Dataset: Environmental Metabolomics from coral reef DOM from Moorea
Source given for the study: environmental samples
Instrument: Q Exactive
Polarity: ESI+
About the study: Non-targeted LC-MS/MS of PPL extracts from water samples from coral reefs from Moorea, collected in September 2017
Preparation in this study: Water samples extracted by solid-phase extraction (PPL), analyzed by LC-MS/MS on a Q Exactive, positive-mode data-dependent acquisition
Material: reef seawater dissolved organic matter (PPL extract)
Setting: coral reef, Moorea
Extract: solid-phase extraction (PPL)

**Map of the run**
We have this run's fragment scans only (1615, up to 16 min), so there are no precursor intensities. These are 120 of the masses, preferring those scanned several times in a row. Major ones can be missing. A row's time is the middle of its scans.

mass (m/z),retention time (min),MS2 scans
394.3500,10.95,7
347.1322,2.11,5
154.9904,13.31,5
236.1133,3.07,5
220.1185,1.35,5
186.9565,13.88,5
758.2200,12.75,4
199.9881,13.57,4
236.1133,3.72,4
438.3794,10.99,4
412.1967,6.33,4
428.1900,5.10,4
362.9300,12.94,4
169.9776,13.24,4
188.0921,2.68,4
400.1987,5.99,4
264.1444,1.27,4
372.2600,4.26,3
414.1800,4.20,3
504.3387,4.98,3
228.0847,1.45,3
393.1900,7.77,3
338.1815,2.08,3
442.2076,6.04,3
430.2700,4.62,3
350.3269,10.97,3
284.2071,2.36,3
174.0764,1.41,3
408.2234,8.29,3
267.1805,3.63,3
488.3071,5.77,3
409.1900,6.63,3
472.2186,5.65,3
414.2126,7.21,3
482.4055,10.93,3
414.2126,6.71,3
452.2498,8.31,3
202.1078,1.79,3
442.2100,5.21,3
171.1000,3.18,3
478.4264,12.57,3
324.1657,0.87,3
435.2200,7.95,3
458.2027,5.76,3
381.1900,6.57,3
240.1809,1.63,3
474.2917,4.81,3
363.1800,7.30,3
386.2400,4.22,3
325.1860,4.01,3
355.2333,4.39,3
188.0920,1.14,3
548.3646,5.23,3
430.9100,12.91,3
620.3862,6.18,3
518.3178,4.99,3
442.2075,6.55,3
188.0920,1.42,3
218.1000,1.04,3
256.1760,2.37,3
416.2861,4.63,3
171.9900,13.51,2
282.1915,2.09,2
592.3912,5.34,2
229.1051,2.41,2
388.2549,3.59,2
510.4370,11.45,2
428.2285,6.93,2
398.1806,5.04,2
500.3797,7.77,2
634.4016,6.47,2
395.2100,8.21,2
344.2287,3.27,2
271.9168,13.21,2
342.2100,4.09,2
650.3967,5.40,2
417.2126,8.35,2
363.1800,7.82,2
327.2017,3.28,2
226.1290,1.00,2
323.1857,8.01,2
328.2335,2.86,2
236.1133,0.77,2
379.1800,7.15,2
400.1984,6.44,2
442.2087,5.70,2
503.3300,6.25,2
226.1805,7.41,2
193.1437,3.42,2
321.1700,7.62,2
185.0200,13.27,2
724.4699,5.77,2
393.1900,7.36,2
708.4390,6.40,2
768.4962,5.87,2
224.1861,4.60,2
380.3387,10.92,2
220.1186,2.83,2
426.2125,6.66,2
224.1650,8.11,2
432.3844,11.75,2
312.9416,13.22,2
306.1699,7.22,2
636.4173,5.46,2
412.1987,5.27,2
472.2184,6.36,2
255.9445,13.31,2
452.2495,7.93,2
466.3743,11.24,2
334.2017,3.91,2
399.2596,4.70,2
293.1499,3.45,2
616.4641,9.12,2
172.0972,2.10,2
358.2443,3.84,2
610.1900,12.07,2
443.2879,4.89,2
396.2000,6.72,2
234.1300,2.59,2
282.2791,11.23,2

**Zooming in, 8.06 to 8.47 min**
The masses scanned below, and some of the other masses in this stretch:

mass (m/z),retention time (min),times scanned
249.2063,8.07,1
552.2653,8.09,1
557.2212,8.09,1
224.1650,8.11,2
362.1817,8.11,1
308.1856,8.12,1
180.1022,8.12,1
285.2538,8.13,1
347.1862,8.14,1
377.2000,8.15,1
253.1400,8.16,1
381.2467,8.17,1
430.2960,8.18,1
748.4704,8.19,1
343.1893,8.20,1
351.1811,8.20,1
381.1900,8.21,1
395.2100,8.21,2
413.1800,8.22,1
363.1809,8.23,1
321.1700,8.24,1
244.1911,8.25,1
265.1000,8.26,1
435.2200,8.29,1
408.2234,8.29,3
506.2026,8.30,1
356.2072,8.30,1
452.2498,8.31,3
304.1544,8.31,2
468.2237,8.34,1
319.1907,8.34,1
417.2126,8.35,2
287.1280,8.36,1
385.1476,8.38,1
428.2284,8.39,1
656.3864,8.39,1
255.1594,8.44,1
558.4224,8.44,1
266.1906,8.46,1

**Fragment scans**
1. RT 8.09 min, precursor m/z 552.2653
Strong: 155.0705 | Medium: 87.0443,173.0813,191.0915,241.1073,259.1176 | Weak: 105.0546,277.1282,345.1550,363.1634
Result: [M+NH4]+ of C24H38O13, probably CC(O)CC(=O)OC(C)CC(=O)OC(C)CC(=O)OC(C)CC(=O)OC(C)CC(=O)OC(C)CC(=O)O. Likely class: Carboxylic acids and derivatives.
Candidates for C24H38O13 [M+NH4]+, with the chance of each: CC(O)CC(=O)OC(C)CC(=O)OC(C)CC(=O)OC(C)CC(=O)OC(C)CC(=O)OC(C)CC(=O)O, p=76%; not listed, p=24%
Fragment ions: 345.1550 = C16H25O8+; 277.1282 = C12H21O7+; 259.1176 = C12H19O6+; 241.1073 = C12H17O5+; 191.0915 = C8H15O5+; 173.0813 = C8H13O4+; 155.0705 = C8H11O3+; 105.0546 = C4H9O3+; 87.0443 = C4H7O2+

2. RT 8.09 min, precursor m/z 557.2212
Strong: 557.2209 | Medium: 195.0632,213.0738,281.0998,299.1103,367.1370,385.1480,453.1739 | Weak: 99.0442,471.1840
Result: Comes out with scan 1, and the two masses fit one molecule, C24H38O13, as [M+NH4]+ there and [M+Na]+ here. [M+Na]+ of C24H38O13, probably CC(O)CC(=O)OC(C)CC(=O)OC(C)CC(=O)OC(C)CC(=O)OC(C)CC(=O)OC(C)CC(=O)O. Likely class: Carboxylic acids and derivatives.
Candidates for C24H38O13 [M+Na]+, with the chance of each: CC(O)CC(=O)OC(C)CC(=O)OC(C)CC(=O)OC(C)CC(=O)OC(C)CC(=O)OC(C)CC(=O)O, p=79%; not listed, p=21%
Fragment ions: 557.2209 = C24H38NaO13+ precursor; 471.1840 = C20H32NaO11+ (C4H6O2 lost); 453.1739 = C20H30NaO10+; 385.1480 = C16H26NaO9+; 367.1370 = C16H24NaO8+; 299.1103 = C12H20NaO7+; 281.0998 = C12H18NaO6+; 213.0738 = C8H14NaO5+; 195.0632 = C8H12NaO4+; 99.0442 = C5H7O2+

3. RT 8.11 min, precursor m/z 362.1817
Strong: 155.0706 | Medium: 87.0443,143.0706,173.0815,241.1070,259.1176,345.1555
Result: Tentatively CC1CC(=O)OC(C)CC(=O)OC(C)CC(=O)OC(C)CC(=O)O1 (C16H24O8, [M+NH4]+).
Candidates for C16H24O8 [M+NH4]+, with the chance of each: CC1CC(=O)OC(C)CC(=O)OC(C)CC(=O)OC(C)CC(=O)O1, p=59%; not listed, p=41%
Fragment ions: 345.1555 = C16H25O8+ (NH3 lost); 259.1176 = C12H19O6+; 241.1070 = C12H17O5+; 173.0815 = C8H13O4+; 155.0706 = C8H11O3+; 143.0706 = C7H11O3+; 87.0443 = C4H7O2+

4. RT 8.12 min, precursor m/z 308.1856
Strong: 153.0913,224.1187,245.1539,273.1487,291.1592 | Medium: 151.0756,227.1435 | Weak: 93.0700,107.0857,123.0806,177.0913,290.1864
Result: Tentative composition C17H26NO4+. This spectrum alone may not be enough to confirm it.
Fragment ions: 291.1592 = C17H23O4+ (NH3 lost); 273.1487 = C17H21O3+ (H2O + NH3 lost); 245.1539 = C16H21O2+ (CH5NO2 lost); 227.1435 = C16H19O+; 177.0913 = C11H13O2+; 153.0913 = C9H13O2+; 151.0756 = C9H11O2+; 123.0806 = C8H11O+; 107.0857 = C8H11+; 93.0700 = C7H9+

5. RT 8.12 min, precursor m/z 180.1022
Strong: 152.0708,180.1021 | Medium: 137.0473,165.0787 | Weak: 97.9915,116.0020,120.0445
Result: Tentatively ethyl 4-(methylamino)benzoate, CCOC(=O)c1ccc(NC)cc1 (C10H13NO2, [M+H]+). Likely class: Benzene and substituted derivatives.
Candidates for C10H13NO2 [M+H]+, with the chance of each: ethyl 4-(methylamino)benzoate, CCOC(=O)c1ccc(NC)cc1, p=54%; not listed, p=46%
Fragment ions: 180.1021 = C10H14NO2+ precursor; 165.0787 = C9H11NO2+•; 152.0708 = C8H10NO2+ (C2H4 lost); 137.0473 = C7H7NO2+•; 120.0445 = C7H6NO+ (C3H8O lost)

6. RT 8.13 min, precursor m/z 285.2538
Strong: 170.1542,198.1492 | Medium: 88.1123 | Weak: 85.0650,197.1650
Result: Tentatively N,N'-dipentylhexanediamide, CCCCCNC(=O)CCCCC(=O)NCCCCC (C16H32N2O2, [M+H]+). Likely class: Fatty Acyls.
Candidates for C16H32N2O2 [M+H]+, with the chance of each: N,N'-dipentylhexanediamide, CCCCCNC(=O)CCCCC(=O)NCCCCC, p=57%; N,N'-bis(3-methylbutyl)hexanediamide, CC(C)CCNC(=O)CCCCC(=O)NCCC(C)C, p=6%; not listed, p=37%
Fragment ions: 198.1492 = C11H20NO2+ (C5H13N lost); 197.1650 = C11H21N2O+ (C5H12O lost); 170.1542 = C10H20NO+; 88.1123 = C5H14N+; 85.0650 = C5H9O+

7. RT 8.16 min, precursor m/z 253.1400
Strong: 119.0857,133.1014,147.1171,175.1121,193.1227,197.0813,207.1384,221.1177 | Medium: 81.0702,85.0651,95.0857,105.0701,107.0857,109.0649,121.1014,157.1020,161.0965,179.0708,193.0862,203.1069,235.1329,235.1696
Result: Low-mass fragments fit 95.0857 C7H11+, 85.0651 C5H9O+, 81.0702 C6H9+.

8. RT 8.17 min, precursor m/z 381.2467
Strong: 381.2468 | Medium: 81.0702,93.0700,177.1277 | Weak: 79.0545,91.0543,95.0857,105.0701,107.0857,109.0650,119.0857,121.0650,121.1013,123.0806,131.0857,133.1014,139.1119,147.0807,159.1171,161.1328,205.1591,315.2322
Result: Low-mass fragments fit 161.1328 C12H17+, 159.1171 C12H15+, 139.1119 C9H15O+, 133.1014 C10H13+, 131.0857 C10H11+, 123.0806 C8H11O+, 121.1013 C9H13+, 121.0650 C8H9O+, 119.0857 C9H11+, 109.0650 C7H9O+, 107.0857 C8H11+, 105.0701 C8H9+, 95.0857 C7H11+, 93.0700 C7H9+, 91.0543 C7H7+, 81.0702 C6H9+, 79.0545 C6H7+. Ranked ion formulas (unconfirmed): C22H37O3S+, score 0.33.

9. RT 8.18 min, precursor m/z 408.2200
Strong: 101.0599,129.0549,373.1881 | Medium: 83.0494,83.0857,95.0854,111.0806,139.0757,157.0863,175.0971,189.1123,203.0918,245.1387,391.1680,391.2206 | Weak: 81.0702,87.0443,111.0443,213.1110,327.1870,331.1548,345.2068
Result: Low-mass fragments fit 157.0863 C8H13O3+, 139.0757 C8H11O2+, 129.0549 C6H9O3+, 111.0806 C7H11O+, 111.0443 C6H7O2+, 101.0599 C5H9O2+, 95.0854 C7H11+, 87.0443 C4H7O2+, 83.0857 C6H11+, 83.0494 C5H7O+, 81.0702 C6H9+.

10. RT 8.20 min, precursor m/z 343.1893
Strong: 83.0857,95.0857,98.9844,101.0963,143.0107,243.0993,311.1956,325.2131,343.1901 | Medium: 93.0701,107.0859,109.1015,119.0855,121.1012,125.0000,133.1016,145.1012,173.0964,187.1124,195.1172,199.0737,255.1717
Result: Ion C14H32O7P+, likely [M+H]+ of C14H31O7P; structure open.
Candidates for C14H31O7P [M+H]+, with the chance of each: bis(2-butoxyethyl) 2-hydroxyethyl phosphate, CCCCOCCOP(=O)(OCCO)OCCOCCCC, p=17%; not listed, p=83%
Fragment ions: 343.1901 = C14H32O7P+ precursor; 255.1717 = C11H28O4P+ (C3H4O3 lost); 243.0993 = C8H20O6P+; 199.0737 = C6H16O5P+; 187.1124 = C13H15O+; 173.0964 = C12H13O+; 145.1012 = C11H13+; 143.0107 = C2H8O5P+; 133.1016 = C10H13+; 125.0000 = C2H6O4P+; 121.1012 = C9H13+; 119.0855 = C9H11+; 109.1015 = C8H13+; 107.0859 = C8H11+; 101.0963 = C6H13O+; 98.9844 = H4O4P+; 95.0857 = C7H11+; 93.0701 = C7H9+; 83.0857 = C6H11+

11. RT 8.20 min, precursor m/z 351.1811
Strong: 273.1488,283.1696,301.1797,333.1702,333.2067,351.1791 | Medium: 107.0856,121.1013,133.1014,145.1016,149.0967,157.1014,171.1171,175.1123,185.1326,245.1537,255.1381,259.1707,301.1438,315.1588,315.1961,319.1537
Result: Ion C19H27O6+, likely [M+H]+ of C19H26O6; structure open.
Fragment ions: 351.1791 = C19H27O6+ precursor; 333.1702 = C19H25O5+ (H2O lost); 319.1537 = C18H23O5+ (CH4O lost); 315.1588 = C19H23O4+ (2 H2O lost); 301.1438 = C18H21O4+; 273.1488 = C17H21O3+ (C2H6O3 lost); 255.1381 = C17H19O2+; 245.1537 = C16H21O2+; 185.1326 = C14H17+; 175.1123 = C12H15O+; 171.1171 = C13H15+; 157.1014 = C12H13+; 149.0967 = C10H13O+; 145.1016 = C11H13+; 133.1014 = C10H13+; 121.1013 = C9H13+; 107.0856 = C8H11+

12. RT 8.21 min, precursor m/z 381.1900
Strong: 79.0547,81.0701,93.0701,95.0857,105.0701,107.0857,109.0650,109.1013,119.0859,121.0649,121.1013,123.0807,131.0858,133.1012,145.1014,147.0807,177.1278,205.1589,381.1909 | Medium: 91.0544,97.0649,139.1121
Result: Tentative composition C20H29O7+.
Fragment ions: 381.1909 = C20H29O7+ precursor; 205.1589 = C14H21O+; 177.1278 = C12H17O+; 147.0807 = C10H11O+; 145.1014 = C11H13+; 139.1121 = C9H15O+; 133.1012 = C10H13+; 131.0858 = C10H11+; 123.0807 = C8H11O+; 121.1013 = C9H13+; 121.0649 = C8H9O+; 119.0859 = C9H11+; 109.1013 = C8H13+; 109.0650 = C7H9O+; 107.0857 = C8H11+; 105.0701 = C8H9+; 97.0649 = C6H9O+; 95.0857 = C7H11+; 93.0701 = C7H9+; 91.0544 = C7H7+; 81.0701 = C6H9+; 79.0547 = C6H7+

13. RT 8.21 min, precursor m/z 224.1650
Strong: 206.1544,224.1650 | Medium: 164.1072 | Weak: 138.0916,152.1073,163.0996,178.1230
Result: Ion C13H22NO2+, likely [M+H]+ of C13H21NO2; structure open.
Fragment ions: 224.1650 = C13H22NO2+ precursor; 206.1544 = C13H20NO+ (H2O lost); 178.1230 = C11H16NO+ (C2H6O lost); 164.1072 = C10H14NO+ (C3H8O lost); 152.1073 = C9H14NO+ (C4H8O lost); 138.0916 = C8H12NO+ (C5H10O lost)

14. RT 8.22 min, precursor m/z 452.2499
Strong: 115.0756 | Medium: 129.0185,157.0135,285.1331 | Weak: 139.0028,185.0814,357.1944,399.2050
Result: Ion C20H38NO10+, likely [M+NH4]+ of C20H34O10; structure open. Likely class: Carboxylic acids and derivatives.
Fragment ions: 185.0814 = C9H13O4+; 157.0135 = C6H5O5+; 129.0185 = C5H5O4+; 115.0756 = C6H11O2+

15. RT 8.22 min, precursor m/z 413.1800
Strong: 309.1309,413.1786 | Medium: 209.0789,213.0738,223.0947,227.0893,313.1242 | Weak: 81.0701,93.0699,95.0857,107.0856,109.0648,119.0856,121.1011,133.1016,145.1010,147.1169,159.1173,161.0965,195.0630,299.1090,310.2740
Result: Ion C18H30NaO9+, likely [M+Na]+ of C18H30O9; structure open.
Fragment ions: 413.1786 = C18H30NaO9+ precursor; 309.1309 = C14H22NaO6+; 227.0893 = C9H16NaO5+; 223.0947 = C10H16NaO4+; 213.0738 = C8H14NaO5+; 209.0789 = C9H14NaO4+; 195.0630 = C8H12NaO4+; 161.0965 = C11H13O+; 159.1173 = C12H15+; 147.1169 = C11H15+; 145.1010 = C11H13+; 133.1016 = C10H13+; 121.1011 = C9H13+; 119.0856 = C9H11+; 109.0648 = C7H9O+; 107.0856 = C8H11+; 95.0857 = C7H11+; 93.0699 = C7H9+; 81.0701 = C6H9+

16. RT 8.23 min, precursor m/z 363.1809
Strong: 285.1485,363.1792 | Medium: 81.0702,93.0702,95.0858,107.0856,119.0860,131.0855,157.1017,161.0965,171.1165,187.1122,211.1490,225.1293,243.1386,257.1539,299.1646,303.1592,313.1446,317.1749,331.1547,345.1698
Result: Composition C20H27O6+; not identified further.
Fragment ions: 363.1792 = C20H27O6+ precursor; 345.1698 = C20H25O5+ (H2O lost); 331.1547 = C19H23O5+ (CH4O lost); 317.1749 = C19H25O4+ (CH2O2 lost); 313.1446 = C19H21O4+; 303.1592 = C18H23O4+ (C2H4O2 lost); 299.1646 = C19H23O3+ (CH2O2 + H2O lost); 285.1485 = C18H21O3+ (C2H6O3 lost); 257.1539 = C17H21O2+; 243.1386 = C16H19O2+; 211.1490 = C16H19+; 187.1122 = C13H15O+; 171.1165 = C13H15+; 161.0965 = C11H13O+; 157.1017 = C12H13+; 131.0855 = C10H11+; 119.0860 = C9H11+; 107.0856 = C8H11+; 95.0858 = C7H11+; 93.0702 = C7H9+; 81.0702 = C6H9+

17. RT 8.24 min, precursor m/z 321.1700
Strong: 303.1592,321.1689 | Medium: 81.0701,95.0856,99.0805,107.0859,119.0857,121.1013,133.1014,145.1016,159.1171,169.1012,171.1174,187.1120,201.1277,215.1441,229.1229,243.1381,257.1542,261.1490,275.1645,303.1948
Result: Composition C18H25O5+; not identified further.
Fragment ions: 321.1689 = C18H25O5+ precursor; 303.1592 = C18H23O4+ (H2O lost); 275.1645 = C17H23O3+ (CH2O2 lost); 261.1490 = C16H21O3+ (C2H4O2 lost); 257.1542 = C17H21O2+ (CH2O2 + H2O lost); 243.1381 = C16H19O2+ (C2H6O3 lost); 229.1229 = C15H17O2+ (C3H8O3 lost); 215.1441 = C15H19O+; 201.1277 = C14H17O+; 187.1120 = C13H15O+; 171.1174 = C13H15+; 169.1012 = C13H13+; 159.1171 = C12H15+; 145.1016 = C11H13+; 133.1014 = C10H13+; 121.1013 = C9H13+; 119.0857 = C9H11+; 107.0859 = C8H11+; 99.0805 = C6H11O+; 95.0856 = C7H11+; 81.0701 = C6H9+

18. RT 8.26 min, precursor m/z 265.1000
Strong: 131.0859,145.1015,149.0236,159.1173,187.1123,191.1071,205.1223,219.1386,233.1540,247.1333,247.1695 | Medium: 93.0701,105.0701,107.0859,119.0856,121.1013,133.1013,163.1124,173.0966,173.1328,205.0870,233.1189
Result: Low-mass fragments fit 173.1328 C13H17+, 163.1124 C11H15O+, 159.1173 C12H15+, 145.1015 C11H13+, 133.1013 C10H13+, 131.0859 C10H11+, 121.1013 C9H13+, 119.0856 C9H11+, 107.0859 C8H11+, 105.0701 C8H9+, 93.0701 C7H9+.

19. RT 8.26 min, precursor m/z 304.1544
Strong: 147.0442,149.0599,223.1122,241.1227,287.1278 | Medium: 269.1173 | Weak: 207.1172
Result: Ion C17H22NO4+, likely [M+NH4]+ of C17H18O4; structure open.
Fragment ions: 287.1278 = C17H19O4+ (NH3 lost); 269.1173 = C17H17O3+ (H2O + NH3 lost); 241.1227 = C16H17O2+ (CH5NO2 lost); 223.1122 = C16H15O+; 207.1172 = C16H15+; 149.0599 = C9H9O2+; 147.0442 = C9H7O2+

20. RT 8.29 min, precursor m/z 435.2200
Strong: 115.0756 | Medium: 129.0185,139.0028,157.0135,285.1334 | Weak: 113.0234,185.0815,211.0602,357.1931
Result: Low-mass fragments fit 157.0135 C6H5O5+, 129.0185 C5H5O4+, 115.0756 C6H11O2+, 113.0234 C5H5O3+.

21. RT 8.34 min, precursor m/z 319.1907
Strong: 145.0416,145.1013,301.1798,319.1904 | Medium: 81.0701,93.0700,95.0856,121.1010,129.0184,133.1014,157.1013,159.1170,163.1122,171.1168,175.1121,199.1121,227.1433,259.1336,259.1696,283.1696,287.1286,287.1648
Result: Composition C19H27O4+; not identified further.
Fragment ions: 319.1904 = C19H27O4+ precursor; 301.1798 = C19H25O3+ (H2O lost); 287.1648 = C18H23O3+ (CH4O lost); 283.1696 = C19H23O2+ (2 H2O lost); 259.1696 = C17H23O2+ (C2H4O2 lost); 259.1336 = C16H19O3+ (C3H8O lost); 227.1433 = C16H19O+ (C3H8O3 lost); 199.1121 = C14H15O+; 175.1121 = C12H15O+; 171.1168 = C13H15+; 163.1122 = C11H15O+; 159.1170 = C12H15+; 157.1013 = C12H13+; 145.1013 = C11H13+; 133.1014 = C10H13+; 129.0184 = C5H5O4+; 121.1010 = C9H13+; 95.0856 = C7H11+; 93.0700 = C7H9+; 81.0701 = C6H9+

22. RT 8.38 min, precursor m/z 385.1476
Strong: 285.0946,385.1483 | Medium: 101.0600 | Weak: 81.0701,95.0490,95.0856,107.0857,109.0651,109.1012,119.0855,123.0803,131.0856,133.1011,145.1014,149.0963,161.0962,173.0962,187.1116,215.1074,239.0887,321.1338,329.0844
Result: Ion C16H26NaO9+, likely [M+Na]+ of C16H26O9; structure open. Likely class: Carboxylic acids and derivatives. A better scan would help confirm this.
Fragment ions: 385.1483 = C16H26NaO9+ precursor; 329.0844 = C12H18NaO9+ (C4H8 lost); 285.0946 = C11H18NaO7+; 239.0887 = C10H16NaO5+; 215.1074 = C14H15O2+; 187.1116 = C13H15O+; 173.0962 = C12H13O+; 161.0962 = C11H13O+; 149.0963 = C10H13O+; 145.1014 = C11H13+; 133.1011 = C10H13+; 131.0856 = C10H11+; 123.0803 = C8H11O+; 119.0855 = C9H11+; 109.1012 = C8H13+; 109.0651 = C7H9O+; 107.0857 = C8H11+; 101.0600 = C5H9O2+; 95.0856 = C7H11+; 95.0490 = C6H7O+; 81.0701 = C6H9+

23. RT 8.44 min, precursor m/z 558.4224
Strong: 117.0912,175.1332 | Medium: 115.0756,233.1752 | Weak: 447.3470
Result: Tentatively PPG (9), CC(O)COC(C)COC(C)COC(C)COC(C)COC(C)COC(C)COC(C)COC(C)CO (C27H56O10, [M+NH4]+). Likely class: Organooxygen compounds.
Candidates for C27H56O10 [M+NH4]+, with the chance of each: PPG (9), CC(O)COC(C)COC(C)COC(C)COC(C)COC(C)COC(C)COC(C)COC(C)CO, p=67%; not listed, p=33%
Fragment ions: 233.1752 = C12H25O4+; 175.1332 = C9H19O3+; 117.0912 = C6H13O2+; 115.0756 = C6H11O2+

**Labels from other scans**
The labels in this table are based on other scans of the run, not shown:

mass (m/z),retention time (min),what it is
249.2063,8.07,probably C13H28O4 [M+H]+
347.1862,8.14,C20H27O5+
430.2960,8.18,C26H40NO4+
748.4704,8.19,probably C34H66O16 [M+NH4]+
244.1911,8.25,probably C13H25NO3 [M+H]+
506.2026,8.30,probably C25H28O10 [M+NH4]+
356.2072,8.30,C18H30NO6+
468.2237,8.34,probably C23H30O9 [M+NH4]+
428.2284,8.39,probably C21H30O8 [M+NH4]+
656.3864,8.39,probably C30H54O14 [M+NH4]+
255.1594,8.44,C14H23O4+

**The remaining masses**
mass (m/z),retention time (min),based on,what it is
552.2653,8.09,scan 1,"likely CC(O)CC(=O)OC(C)CC(=O)OC(C)CC(=O)OC(C)CC(=O)OC(C)CC(=O)OC(C)CC(=O)O, C24H38O13 [M+NH4]+, usually a lab contaminant"
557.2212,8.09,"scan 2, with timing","probably [M+Na]+ of the molecule that gives 552.2653 (C24H38O13), usually a lab contaminant"
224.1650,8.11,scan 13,probably C13H21NO2 [M+H]+
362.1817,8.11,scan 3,"tentatively CC1CC(=O)OC(C)CC(=O)OC(C)CC(=O)OC(C)CC(=O)O1, C16H24O8 [M+NH4]+"
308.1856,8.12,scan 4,tentatively C17H26NO4+
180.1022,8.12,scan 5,"tentatively ethyl 4-(methylamino)benzoate, C10H13NO2 [M+H]+"
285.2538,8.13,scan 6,"tentatively N,N'-dipentylhexanediamide, C16H32N2O2 [M+H]+, usually a lab contaminant"
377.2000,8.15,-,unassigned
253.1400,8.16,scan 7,unassigned
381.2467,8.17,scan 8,unassigned
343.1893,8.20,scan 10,probably C14H31O7P [M+H]+
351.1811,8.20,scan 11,probably C19H26O6 [M+H]+
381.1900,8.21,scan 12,tentatively C20H29O7+
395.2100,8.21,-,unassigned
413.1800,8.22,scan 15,probably C18H30O9 [M+Na]+
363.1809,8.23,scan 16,C20H27O6+
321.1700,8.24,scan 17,C18H25O5+
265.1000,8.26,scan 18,unassigned
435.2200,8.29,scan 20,unassigned
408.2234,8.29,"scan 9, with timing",probably [M+NH4]+ of the molecule that gives 413.1800 (C18H30O9)
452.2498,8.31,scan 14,probably C20H34O10 [M+NH4]+
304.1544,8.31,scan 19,probably C17H18O4 [M+NH4]+
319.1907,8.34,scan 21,C19H27O4+
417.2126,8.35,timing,probably [M+H-H2O]+ of the molecule that gives 452.2498 (C20H34O10)
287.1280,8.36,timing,probably [M+H]+ of the molecule that gives 304.1544 (C17H18O4)
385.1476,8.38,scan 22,probably C16H26O9 [M+Na]+
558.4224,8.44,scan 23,"tentatively PPG (9), C27H56O10 [M+NH4]+, usually a lab contaminant"
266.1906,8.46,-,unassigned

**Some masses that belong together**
- At 8.09 min, 2 masses probably come from one molecule, likely CC(O)CC(=O)OC(C)CC(=O)OC(C)CC(=O)OC(C)CC(=O)OC(C)CC(=O)OC(C)CC(=O)O (C24H38O13), usually a lab contaminant: 552.2653 [M+NH4]+ and 557.2212 [M+Na]+.
- At 8.22 min, 2 masses probably come from one molecule, C18H30O9: 413.1800 [M+Na]+ and 408.2234 [M+NH4]+.
- At 8.31 min, 2 masses probably come from one molecule, C20H34O10: 452.2498 [M+NH4]+ and 417.2126 [M+H-H2O]+.
- At 8.31 min, 2 masses probably come from one molecule, C17H18O4: 304.1544 [M+NH4]+ and 287.1280 [M+H]+.